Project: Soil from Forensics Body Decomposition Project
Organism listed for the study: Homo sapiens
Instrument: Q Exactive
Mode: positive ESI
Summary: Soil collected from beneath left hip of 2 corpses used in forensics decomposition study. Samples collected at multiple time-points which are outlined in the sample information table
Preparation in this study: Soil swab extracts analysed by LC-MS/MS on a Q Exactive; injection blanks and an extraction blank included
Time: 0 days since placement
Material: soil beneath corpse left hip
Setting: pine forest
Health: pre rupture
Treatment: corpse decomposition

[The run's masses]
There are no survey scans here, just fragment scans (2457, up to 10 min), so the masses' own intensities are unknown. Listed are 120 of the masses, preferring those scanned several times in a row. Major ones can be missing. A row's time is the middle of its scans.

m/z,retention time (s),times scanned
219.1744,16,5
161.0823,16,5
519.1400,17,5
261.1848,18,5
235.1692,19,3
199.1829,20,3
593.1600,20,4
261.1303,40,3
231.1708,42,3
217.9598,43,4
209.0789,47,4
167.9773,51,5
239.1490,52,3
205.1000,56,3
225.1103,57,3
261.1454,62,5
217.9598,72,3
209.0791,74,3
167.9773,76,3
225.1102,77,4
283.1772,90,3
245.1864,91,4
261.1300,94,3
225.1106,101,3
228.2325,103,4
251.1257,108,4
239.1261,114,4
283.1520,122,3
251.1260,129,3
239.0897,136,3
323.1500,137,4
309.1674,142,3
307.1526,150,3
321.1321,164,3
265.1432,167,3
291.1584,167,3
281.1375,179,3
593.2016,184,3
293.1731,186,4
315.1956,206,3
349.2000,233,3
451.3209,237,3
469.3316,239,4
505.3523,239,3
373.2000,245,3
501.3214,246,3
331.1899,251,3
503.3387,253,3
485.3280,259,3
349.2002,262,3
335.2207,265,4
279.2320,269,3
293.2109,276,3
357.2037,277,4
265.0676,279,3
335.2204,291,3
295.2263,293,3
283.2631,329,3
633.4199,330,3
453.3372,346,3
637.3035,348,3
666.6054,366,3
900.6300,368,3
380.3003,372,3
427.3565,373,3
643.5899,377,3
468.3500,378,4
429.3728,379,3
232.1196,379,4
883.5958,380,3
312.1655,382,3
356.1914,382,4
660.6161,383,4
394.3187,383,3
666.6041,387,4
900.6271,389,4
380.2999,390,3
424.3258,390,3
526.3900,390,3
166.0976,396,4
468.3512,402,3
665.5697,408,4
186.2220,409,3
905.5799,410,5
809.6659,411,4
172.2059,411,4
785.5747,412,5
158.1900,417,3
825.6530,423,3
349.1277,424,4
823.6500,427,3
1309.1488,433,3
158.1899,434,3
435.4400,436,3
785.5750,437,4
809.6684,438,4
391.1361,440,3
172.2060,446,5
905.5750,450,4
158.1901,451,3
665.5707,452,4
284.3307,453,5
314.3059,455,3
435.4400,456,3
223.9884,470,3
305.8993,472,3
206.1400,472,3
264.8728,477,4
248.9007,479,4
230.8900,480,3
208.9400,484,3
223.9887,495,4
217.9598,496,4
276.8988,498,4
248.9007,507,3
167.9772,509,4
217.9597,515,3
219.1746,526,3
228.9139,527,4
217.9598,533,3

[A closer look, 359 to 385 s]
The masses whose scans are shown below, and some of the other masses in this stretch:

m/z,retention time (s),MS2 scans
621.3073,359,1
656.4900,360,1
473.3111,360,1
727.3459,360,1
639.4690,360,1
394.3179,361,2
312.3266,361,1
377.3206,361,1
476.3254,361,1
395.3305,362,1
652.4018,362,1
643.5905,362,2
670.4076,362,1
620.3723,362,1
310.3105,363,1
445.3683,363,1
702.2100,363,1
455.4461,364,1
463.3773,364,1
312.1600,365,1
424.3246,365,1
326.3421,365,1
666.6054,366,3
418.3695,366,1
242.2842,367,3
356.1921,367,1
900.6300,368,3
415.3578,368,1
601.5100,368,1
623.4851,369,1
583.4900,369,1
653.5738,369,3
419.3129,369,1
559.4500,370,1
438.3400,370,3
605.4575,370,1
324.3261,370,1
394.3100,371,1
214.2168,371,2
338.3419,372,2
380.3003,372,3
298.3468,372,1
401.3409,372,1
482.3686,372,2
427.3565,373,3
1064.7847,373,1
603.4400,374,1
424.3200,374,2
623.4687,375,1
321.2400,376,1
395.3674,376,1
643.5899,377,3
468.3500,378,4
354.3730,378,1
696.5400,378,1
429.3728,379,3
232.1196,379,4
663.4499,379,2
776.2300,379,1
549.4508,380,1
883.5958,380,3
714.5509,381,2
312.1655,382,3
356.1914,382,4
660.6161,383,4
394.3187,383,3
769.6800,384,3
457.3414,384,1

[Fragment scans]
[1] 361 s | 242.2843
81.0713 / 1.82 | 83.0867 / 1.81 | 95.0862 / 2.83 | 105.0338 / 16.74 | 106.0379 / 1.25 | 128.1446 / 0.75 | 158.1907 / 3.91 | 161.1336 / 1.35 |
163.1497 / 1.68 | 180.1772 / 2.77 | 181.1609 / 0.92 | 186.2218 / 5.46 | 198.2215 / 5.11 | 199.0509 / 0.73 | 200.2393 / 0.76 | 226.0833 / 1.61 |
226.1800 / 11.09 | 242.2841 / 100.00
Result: Ion formula probably C16H36N+. This spectrum alone may not be enough to confirm it.

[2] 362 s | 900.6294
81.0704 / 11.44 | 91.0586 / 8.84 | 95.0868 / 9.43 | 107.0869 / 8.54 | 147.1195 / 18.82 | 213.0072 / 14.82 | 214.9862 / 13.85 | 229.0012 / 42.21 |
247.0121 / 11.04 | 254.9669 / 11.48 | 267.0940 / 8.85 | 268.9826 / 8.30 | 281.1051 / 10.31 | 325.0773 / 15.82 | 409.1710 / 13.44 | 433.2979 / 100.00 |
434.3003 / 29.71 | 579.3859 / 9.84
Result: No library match. No confident formula. Fragments with one fitting formula: 95.0868 C7H11+, 81.0704 C6H9+.

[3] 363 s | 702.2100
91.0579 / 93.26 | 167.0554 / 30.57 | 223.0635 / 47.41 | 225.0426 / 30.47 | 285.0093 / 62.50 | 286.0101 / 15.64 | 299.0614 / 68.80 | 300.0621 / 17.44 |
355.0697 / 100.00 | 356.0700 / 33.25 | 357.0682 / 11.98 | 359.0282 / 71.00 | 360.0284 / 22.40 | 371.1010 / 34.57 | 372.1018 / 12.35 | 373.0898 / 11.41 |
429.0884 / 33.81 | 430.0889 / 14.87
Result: Reads as siloxane background ion.

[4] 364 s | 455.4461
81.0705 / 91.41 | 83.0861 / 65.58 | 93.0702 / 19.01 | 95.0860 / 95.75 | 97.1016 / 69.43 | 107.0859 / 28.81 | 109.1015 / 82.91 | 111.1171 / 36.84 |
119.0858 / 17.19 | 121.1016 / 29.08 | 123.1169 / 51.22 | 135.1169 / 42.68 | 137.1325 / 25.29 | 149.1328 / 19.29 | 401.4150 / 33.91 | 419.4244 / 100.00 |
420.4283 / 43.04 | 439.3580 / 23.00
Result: Ion formula probably C29H59O3+.

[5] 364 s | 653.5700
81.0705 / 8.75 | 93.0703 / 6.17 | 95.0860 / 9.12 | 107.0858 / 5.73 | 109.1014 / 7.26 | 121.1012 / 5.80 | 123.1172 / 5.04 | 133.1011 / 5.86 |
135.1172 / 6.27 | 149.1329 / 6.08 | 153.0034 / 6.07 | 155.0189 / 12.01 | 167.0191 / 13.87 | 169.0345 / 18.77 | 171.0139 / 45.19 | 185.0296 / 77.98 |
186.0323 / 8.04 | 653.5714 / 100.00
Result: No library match. No confident formula. Fragments with one fitting formula: 135.1172 C10H15+, 109.1014 C8H13+, 95.0860 C7H11+, 93.0703 C7H9+, 81.0705 C6H9+.

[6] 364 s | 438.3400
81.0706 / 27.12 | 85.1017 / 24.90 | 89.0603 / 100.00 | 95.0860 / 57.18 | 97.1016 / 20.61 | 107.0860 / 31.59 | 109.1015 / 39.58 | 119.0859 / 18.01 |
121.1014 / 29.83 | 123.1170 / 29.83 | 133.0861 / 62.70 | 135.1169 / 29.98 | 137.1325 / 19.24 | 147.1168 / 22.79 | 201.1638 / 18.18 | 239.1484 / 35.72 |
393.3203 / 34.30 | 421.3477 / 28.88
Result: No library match. Formula candidates: C22H48NO7+ 0.18. Neutral losses: CH3NO to 393.3203. Fragments with one fitting formula: 135.1169 C10H15+, 109.1015 C8H13+, 107.0860 C8H11+, 95.0860 C7H11+, 89.0603 C4H9O2+.

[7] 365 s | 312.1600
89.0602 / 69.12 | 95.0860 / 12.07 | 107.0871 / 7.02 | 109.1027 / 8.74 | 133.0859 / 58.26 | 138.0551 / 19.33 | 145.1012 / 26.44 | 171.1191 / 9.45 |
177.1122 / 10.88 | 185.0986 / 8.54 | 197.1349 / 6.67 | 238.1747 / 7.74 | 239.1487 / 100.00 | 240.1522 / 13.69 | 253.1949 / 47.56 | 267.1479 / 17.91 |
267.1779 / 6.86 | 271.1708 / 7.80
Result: Ion formula probably C19H22NO3+. This spectrum alone may not be enough to confirm it.

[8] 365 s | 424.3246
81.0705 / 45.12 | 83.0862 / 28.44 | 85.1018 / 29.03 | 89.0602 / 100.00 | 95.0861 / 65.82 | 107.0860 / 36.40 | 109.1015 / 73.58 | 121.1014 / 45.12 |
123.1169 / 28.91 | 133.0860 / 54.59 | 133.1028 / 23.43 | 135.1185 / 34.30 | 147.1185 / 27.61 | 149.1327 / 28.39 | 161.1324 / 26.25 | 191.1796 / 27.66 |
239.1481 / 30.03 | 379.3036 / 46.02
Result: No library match. Formula candidates: C21H46NO7+ 0.10. Neutral losses: CH3NO to 379.3036. Fragments with one fitting formula: 109.1015 C8H13+, 107.0860 C8H11+, 95.0861 C7H11+, 89.0602 C4H9O2+, 81.0705 C6H9+.

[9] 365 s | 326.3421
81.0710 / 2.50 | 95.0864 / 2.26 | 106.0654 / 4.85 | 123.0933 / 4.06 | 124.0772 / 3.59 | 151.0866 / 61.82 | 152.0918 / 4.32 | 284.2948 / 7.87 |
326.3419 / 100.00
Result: Ion formula probably C21H44NO+. A better scan would help confirm this.

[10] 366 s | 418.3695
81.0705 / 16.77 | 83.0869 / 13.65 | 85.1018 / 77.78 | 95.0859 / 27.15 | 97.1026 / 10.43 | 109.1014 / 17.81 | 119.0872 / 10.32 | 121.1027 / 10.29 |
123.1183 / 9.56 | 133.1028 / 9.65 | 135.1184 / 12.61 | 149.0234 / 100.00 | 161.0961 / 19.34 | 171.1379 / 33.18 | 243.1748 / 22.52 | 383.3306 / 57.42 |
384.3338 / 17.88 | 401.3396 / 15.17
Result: Ion C27H48NO2+, likely [M+NH4]+ of C27H44O2; structure open.
Chance of each structure for C27H44O2 [M+NH4]+:
0.33 Calcidiol, C=C1CCC(O)CC1=CC=C1CCCC2(C)C1CCC2C(C)CCCC(C)(C)O
0.07 alfacalcidol, C=C1C(=CC=C2CCCC3(C)C2CCC3C(C)CCCC(C)C)CC(O)CC1O
0.03 3-(4-octadecylphenyl)prop-2-enoic acid, CCCCCCCCCCCCCCCCCCc1ccc(C=CC(=O)O)cc1
0.57 not listed

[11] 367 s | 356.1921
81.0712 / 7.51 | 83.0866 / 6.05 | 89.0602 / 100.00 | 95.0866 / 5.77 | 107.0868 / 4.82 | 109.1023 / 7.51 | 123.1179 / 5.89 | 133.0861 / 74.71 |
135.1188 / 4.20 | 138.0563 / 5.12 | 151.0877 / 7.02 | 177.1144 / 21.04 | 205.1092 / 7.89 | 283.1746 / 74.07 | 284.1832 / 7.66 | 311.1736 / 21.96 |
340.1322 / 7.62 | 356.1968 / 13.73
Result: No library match. No confident formula. Fragments with one fitting formula: 123.1179 C9H15+, 109.1023 C8H13+, 89.0602 C4H9O2+, 83.0866 C6H11+, 81.0712 C6H9+.

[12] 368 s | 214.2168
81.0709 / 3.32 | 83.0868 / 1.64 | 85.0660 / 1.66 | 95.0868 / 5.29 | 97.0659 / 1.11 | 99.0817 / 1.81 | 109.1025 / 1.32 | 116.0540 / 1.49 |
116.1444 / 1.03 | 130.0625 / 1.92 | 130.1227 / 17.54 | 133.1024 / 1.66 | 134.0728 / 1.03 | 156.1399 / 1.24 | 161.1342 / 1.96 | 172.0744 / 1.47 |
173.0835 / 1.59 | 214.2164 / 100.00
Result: Ion C13H28NO+, likely [M+H]+ of C13H27NO; structure open.

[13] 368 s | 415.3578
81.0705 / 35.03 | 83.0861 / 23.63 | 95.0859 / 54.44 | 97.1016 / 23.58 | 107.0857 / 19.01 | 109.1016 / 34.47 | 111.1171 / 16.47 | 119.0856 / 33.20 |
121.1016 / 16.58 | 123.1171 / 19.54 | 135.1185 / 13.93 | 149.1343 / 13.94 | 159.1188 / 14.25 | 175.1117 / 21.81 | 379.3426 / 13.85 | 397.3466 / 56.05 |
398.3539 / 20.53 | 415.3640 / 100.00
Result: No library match. No confident formula. Neutral losses: H2O to 397.3466. Fragments with one fitting formula: 119.0856 C9H11+, 109.1016 C8H13+, 95.0859 C7H11+, 83.0861 C6H11+, 81.0705 C6H9+.

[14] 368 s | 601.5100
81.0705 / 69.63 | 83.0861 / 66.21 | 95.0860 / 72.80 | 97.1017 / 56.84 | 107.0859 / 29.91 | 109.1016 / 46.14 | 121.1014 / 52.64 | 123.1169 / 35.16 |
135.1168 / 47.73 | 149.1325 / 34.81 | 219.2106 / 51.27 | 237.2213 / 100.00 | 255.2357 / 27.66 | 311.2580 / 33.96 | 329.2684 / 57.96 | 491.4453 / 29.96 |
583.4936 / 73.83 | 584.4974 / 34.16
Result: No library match. No confident formula. Fragments with one fitting formula: 135.1168 C10H15+, 97.1017 C7H13+, 95.0860 C7H11+, 83.0861 C6H11+, 81.0705 C6H9+.

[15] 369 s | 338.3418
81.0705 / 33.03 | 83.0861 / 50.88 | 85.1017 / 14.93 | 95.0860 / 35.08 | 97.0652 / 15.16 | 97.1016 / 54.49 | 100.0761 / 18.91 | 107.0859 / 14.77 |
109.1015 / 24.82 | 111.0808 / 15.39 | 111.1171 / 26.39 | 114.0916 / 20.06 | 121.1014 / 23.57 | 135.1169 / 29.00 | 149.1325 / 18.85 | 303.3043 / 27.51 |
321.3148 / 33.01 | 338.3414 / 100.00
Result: Ion C22H44NO+, likely [M+H]+ of C22H43NO; structure open.

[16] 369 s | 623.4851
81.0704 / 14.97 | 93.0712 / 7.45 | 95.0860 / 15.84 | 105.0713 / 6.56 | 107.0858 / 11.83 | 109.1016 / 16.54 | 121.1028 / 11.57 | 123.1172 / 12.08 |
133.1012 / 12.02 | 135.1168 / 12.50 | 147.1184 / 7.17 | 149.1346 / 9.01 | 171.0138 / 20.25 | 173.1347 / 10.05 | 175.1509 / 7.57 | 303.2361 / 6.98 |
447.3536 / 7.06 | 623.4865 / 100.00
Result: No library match. No confident formula. Fragments with one fitting formula: 135.1168 C10H15+, 123.1172 C9H15+, 109.1016 C8H13+, 95.0860 C7H11+, 81.0704 C6H9+.

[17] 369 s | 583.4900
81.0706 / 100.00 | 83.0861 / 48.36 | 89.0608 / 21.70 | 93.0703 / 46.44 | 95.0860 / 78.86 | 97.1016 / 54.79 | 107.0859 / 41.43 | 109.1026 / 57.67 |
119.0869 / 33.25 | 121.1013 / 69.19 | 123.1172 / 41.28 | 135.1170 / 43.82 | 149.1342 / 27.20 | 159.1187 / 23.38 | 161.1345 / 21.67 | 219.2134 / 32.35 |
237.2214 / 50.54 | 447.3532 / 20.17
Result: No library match. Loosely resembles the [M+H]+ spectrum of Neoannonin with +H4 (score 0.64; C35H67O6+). No confident formula. Fragments with one fitting formula: 97.1016 C7H13+, 95.0860 C7H11+, 93.0703 C7H9+, 83.0861 C6H11+, 81.0706 C6H9+.

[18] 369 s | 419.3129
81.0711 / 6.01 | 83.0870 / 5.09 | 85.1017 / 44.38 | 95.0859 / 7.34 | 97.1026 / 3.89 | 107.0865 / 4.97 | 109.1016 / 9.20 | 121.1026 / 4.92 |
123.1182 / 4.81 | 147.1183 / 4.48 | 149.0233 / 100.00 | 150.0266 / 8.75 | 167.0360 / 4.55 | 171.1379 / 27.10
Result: [M+H]+ of C26H42O4; a weak lead is Diisononyl phthalate, CC(C)CCCCCCOC(=O)c1ccccc1C(=O)OCCCCCCC(C)C or something close to it. A better scan would help confirm this.
Chance of each structure for C26H42O4 [M+H]+:
0.35 Diisononyl phthalate, CC(C)CCCCCCOC(=O)c1ccccc1C(=O)OCCCCCCC(C)C
0.65 not listed

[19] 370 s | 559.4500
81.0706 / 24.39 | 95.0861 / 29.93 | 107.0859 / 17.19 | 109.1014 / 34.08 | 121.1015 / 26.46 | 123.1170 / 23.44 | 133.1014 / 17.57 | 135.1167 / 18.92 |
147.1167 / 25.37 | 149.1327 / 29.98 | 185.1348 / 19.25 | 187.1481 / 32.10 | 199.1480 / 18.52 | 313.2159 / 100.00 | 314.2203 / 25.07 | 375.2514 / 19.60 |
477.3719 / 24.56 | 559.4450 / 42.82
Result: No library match. Formula candidates: C39H59O2+ 0.41; C34H59N2O4+ 0.16. Fragments with one fitting formula: 149.1327 C11H17+, 147.1167 C11H15+, 109.1014 C8H13+, 95.0861 C7H11+, 81.0706 C6H9+.

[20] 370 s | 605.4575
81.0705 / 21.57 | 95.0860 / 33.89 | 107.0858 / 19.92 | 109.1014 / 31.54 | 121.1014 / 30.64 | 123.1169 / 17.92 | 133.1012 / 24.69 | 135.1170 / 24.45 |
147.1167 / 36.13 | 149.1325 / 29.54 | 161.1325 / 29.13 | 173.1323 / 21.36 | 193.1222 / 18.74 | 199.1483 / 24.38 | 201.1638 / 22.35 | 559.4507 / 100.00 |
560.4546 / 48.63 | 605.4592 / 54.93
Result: Ion formula probably C40H61O4+.

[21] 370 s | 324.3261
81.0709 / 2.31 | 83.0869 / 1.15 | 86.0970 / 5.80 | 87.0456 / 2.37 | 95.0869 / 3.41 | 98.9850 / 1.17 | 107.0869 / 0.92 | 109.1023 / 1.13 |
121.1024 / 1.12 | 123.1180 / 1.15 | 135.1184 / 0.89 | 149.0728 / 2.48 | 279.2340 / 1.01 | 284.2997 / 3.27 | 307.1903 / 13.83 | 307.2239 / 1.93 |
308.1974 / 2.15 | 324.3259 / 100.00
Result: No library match. No confident formula. Fragments with one fitting formula: 123.1180 C9H15+, 109.1023 C8H13+, 86.0970 C5H12N+, 81.0709 C6H9+.

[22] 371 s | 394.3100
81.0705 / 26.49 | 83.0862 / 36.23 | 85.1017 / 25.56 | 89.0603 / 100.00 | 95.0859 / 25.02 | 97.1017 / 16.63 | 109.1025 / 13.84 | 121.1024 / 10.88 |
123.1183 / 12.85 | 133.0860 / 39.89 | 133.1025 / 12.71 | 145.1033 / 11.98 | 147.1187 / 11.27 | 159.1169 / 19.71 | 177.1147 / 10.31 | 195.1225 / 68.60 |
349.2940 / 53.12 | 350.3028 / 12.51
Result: Ion formula probably C27H40NO+. A better scan would help confirm this. Much of the strong signal is not assigned to this ion.

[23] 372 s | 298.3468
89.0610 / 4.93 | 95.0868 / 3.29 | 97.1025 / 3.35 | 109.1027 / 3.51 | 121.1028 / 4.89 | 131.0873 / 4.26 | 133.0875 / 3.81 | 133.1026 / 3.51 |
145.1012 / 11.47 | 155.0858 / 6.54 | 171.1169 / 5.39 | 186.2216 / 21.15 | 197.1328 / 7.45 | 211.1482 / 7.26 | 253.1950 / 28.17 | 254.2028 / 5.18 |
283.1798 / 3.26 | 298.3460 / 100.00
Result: The ion is C20H44N+. A better scan would help confirm this.

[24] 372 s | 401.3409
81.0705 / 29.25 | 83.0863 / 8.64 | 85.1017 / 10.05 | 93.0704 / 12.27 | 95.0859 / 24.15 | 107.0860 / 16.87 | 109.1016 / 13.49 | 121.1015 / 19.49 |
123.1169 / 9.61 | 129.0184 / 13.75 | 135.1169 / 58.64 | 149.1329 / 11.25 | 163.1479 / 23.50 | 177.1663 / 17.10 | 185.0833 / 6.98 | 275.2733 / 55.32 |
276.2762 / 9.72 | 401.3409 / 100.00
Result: The ion is C27H45O2+.

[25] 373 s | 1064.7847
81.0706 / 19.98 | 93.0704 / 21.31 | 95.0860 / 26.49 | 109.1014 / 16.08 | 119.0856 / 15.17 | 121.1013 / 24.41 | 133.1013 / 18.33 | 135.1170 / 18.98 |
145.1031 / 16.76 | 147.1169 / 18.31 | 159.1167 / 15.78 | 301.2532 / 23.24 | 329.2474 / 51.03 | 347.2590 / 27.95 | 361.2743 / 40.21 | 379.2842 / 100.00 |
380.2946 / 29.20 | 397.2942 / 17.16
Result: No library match. No confident formula. Fragments with one fitting formula: 147.1169 C11H15+, 135.1170 C10H15+, 95.0860 C7H11+, 93.0704 C7H9+, 81.0706 C6H9+.

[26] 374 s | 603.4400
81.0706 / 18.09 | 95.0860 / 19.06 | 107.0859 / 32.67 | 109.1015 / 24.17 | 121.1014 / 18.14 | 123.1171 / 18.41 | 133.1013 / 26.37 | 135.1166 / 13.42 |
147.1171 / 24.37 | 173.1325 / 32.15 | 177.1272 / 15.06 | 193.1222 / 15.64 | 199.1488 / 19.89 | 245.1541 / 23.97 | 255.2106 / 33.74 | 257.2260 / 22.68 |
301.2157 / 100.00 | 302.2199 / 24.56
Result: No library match. No confident formula. Fragments with one fitting formula: 173.1325 C13H17+, 147.1171 C11H15+, 109.1015 C8H13+, 107.0859 C8H11+, 95.0860 C7H11+.

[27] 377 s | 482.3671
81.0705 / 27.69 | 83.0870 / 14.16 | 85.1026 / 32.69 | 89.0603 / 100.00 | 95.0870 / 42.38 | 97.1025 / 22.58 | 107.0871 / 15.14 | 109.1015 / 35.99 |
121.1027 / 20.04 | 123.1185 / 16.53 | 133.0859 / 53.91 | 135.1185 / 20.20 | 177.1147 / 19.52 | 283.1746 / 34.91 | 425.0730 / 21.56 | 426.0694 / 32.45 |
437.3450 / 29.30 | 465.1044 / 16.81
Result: Ion formula probably C24H52NO8+. A better scan would help confirm this.
Chance of each structure for C24H48O8 [M+NH4]+:
0.22 CCCCCCCCCCCC(=O)OCCOCCOCCOCCOCCOCCO
0.78 not listed

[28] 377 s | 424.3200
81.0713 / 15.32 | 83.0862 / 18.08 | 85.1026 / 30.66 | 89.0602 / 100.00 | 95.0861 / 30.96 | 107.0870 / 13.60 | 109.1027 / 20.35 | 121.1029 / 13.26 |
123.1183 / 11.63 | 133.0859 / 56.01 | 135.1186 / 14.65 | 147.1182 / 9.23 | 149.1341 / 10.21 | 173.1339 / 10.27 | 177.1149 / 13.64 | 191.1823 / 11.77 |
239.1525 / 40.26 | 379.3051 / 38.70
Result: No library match. No confident formula. Fragments with one fitting formula: 147.1182 C11H15+, 95.0861 C7H11+, 89.0602 C4H9O2+, 83.0862 C6H11+.

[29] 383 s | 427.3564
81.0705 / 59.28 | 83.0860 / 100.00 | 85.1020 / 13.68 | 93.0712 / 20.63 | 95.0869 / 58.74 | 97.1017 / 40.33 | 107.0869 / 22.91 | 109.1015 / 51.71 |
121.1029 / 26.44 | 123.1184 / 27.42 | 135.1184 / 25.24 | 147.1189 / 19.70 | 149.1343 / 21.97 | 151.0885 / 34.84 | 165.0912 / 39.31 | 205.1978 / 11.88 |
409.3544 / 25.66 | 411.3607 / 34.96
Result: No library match. No confident formula. Fragments with one fitting formula: 109.1015 C8H13+, 97.1017 C7H13+, 85.1020 C6H13+, 83.0860 C6H11+, 81.0705 C6H9+.

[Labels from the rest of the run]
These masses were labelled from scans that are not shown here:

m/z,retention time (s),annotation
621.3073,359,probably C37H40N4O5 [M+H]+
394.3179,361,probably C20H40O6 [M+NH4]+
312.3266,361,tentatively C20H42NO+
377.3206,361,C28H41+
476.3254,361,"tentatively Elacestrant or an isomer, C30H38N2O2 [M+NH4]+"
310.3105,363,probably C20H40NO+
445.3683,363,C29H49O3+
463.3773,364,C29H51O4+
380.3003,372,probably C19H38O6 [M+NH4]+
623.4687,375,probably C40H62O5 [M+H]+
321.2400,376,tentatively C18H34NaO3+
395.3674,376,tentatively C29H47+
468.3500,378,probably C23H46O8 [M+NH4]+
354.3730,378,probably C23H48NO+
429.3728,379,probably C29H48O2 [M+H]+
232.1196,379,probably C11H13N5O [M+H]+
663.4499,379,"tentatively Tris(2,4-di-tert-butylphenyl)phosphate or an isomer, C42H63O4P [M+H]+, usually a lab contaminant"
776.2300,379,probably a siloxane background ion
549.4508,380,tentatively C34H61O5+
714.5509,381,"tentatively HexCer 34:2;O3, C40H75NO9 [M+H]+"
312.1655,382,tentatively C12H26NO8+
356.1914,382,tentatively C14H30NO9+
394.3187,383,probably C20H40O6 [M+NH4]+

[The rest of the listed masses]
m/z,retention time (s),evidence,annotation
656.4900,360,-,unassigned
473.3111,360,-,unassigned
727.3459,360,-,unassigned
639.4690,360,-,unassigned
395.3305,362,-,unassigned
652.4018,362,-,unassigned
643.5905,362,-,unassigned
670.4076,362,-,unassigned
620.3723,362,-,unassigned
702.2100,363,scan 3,probably a siloxane background ion
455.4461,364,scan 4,tentatively C29H59O3+
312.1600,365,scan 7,tentatively C19H22NO3+
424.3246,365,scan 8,unassigned
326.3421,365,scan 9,tentatively C21H44NO+
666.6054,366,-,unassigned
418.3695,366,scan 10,probably C27H44O2 [M+NH4]+
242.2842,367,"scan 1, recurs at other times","tentatively C16H36N+ (perhaps background, or a peak's tail)"
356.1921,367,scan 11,unassigned
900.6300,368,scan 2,unassigned
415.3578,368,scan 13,unassigned
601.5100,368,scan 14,unassigned
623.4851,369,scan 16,unassigned
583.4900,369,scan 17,unassigned
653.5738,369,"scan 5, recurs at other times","unassigned (perhaps background, or a peak's tail)"
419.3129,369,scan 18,"tentatively Diisononyl phthalate or an isomer, C26H42O4 [M+H]+, usually a lab contaminant"
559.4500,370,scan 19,unassigned
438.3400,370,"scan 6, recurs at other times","unassigned (perhaps background, or a peak's tail)"
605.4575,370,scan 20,tentatively C40H61O4+
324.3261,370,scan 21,unassigned
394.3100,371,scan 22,tentatively C27H40NO+ (the spectrum may be mixed)
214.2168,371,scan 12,probably C13H27NO [M+H]+
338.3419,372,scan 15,probably C22H43NO [M+H]+
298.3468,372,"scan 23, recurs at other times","probably C20H44N+ (perhaps background, or a peak's tail)"
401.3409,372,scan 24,C27H45O2+
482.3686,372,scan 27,tentatively C24H52NO8+
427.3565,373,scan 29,unassigned
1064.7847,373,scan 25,unassigned
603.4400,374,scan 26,unassigned
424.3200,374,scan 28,unassigned
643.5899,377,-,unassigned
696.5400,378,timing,probably [M+H-H2O]+ of the molecule that gives 714.5509 (tentatively HexCer 34:2;O3)
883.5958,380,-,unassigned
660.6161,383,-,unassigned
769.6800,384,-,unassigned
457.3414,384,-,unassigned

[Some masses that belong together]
- At 381 s, 2 masses probably come from one molecule, tentatively HexCer 34:2;O3 (C40H75NO9): 714.5509 [M+H]+ and 696.5400 [M+H-H2O]+.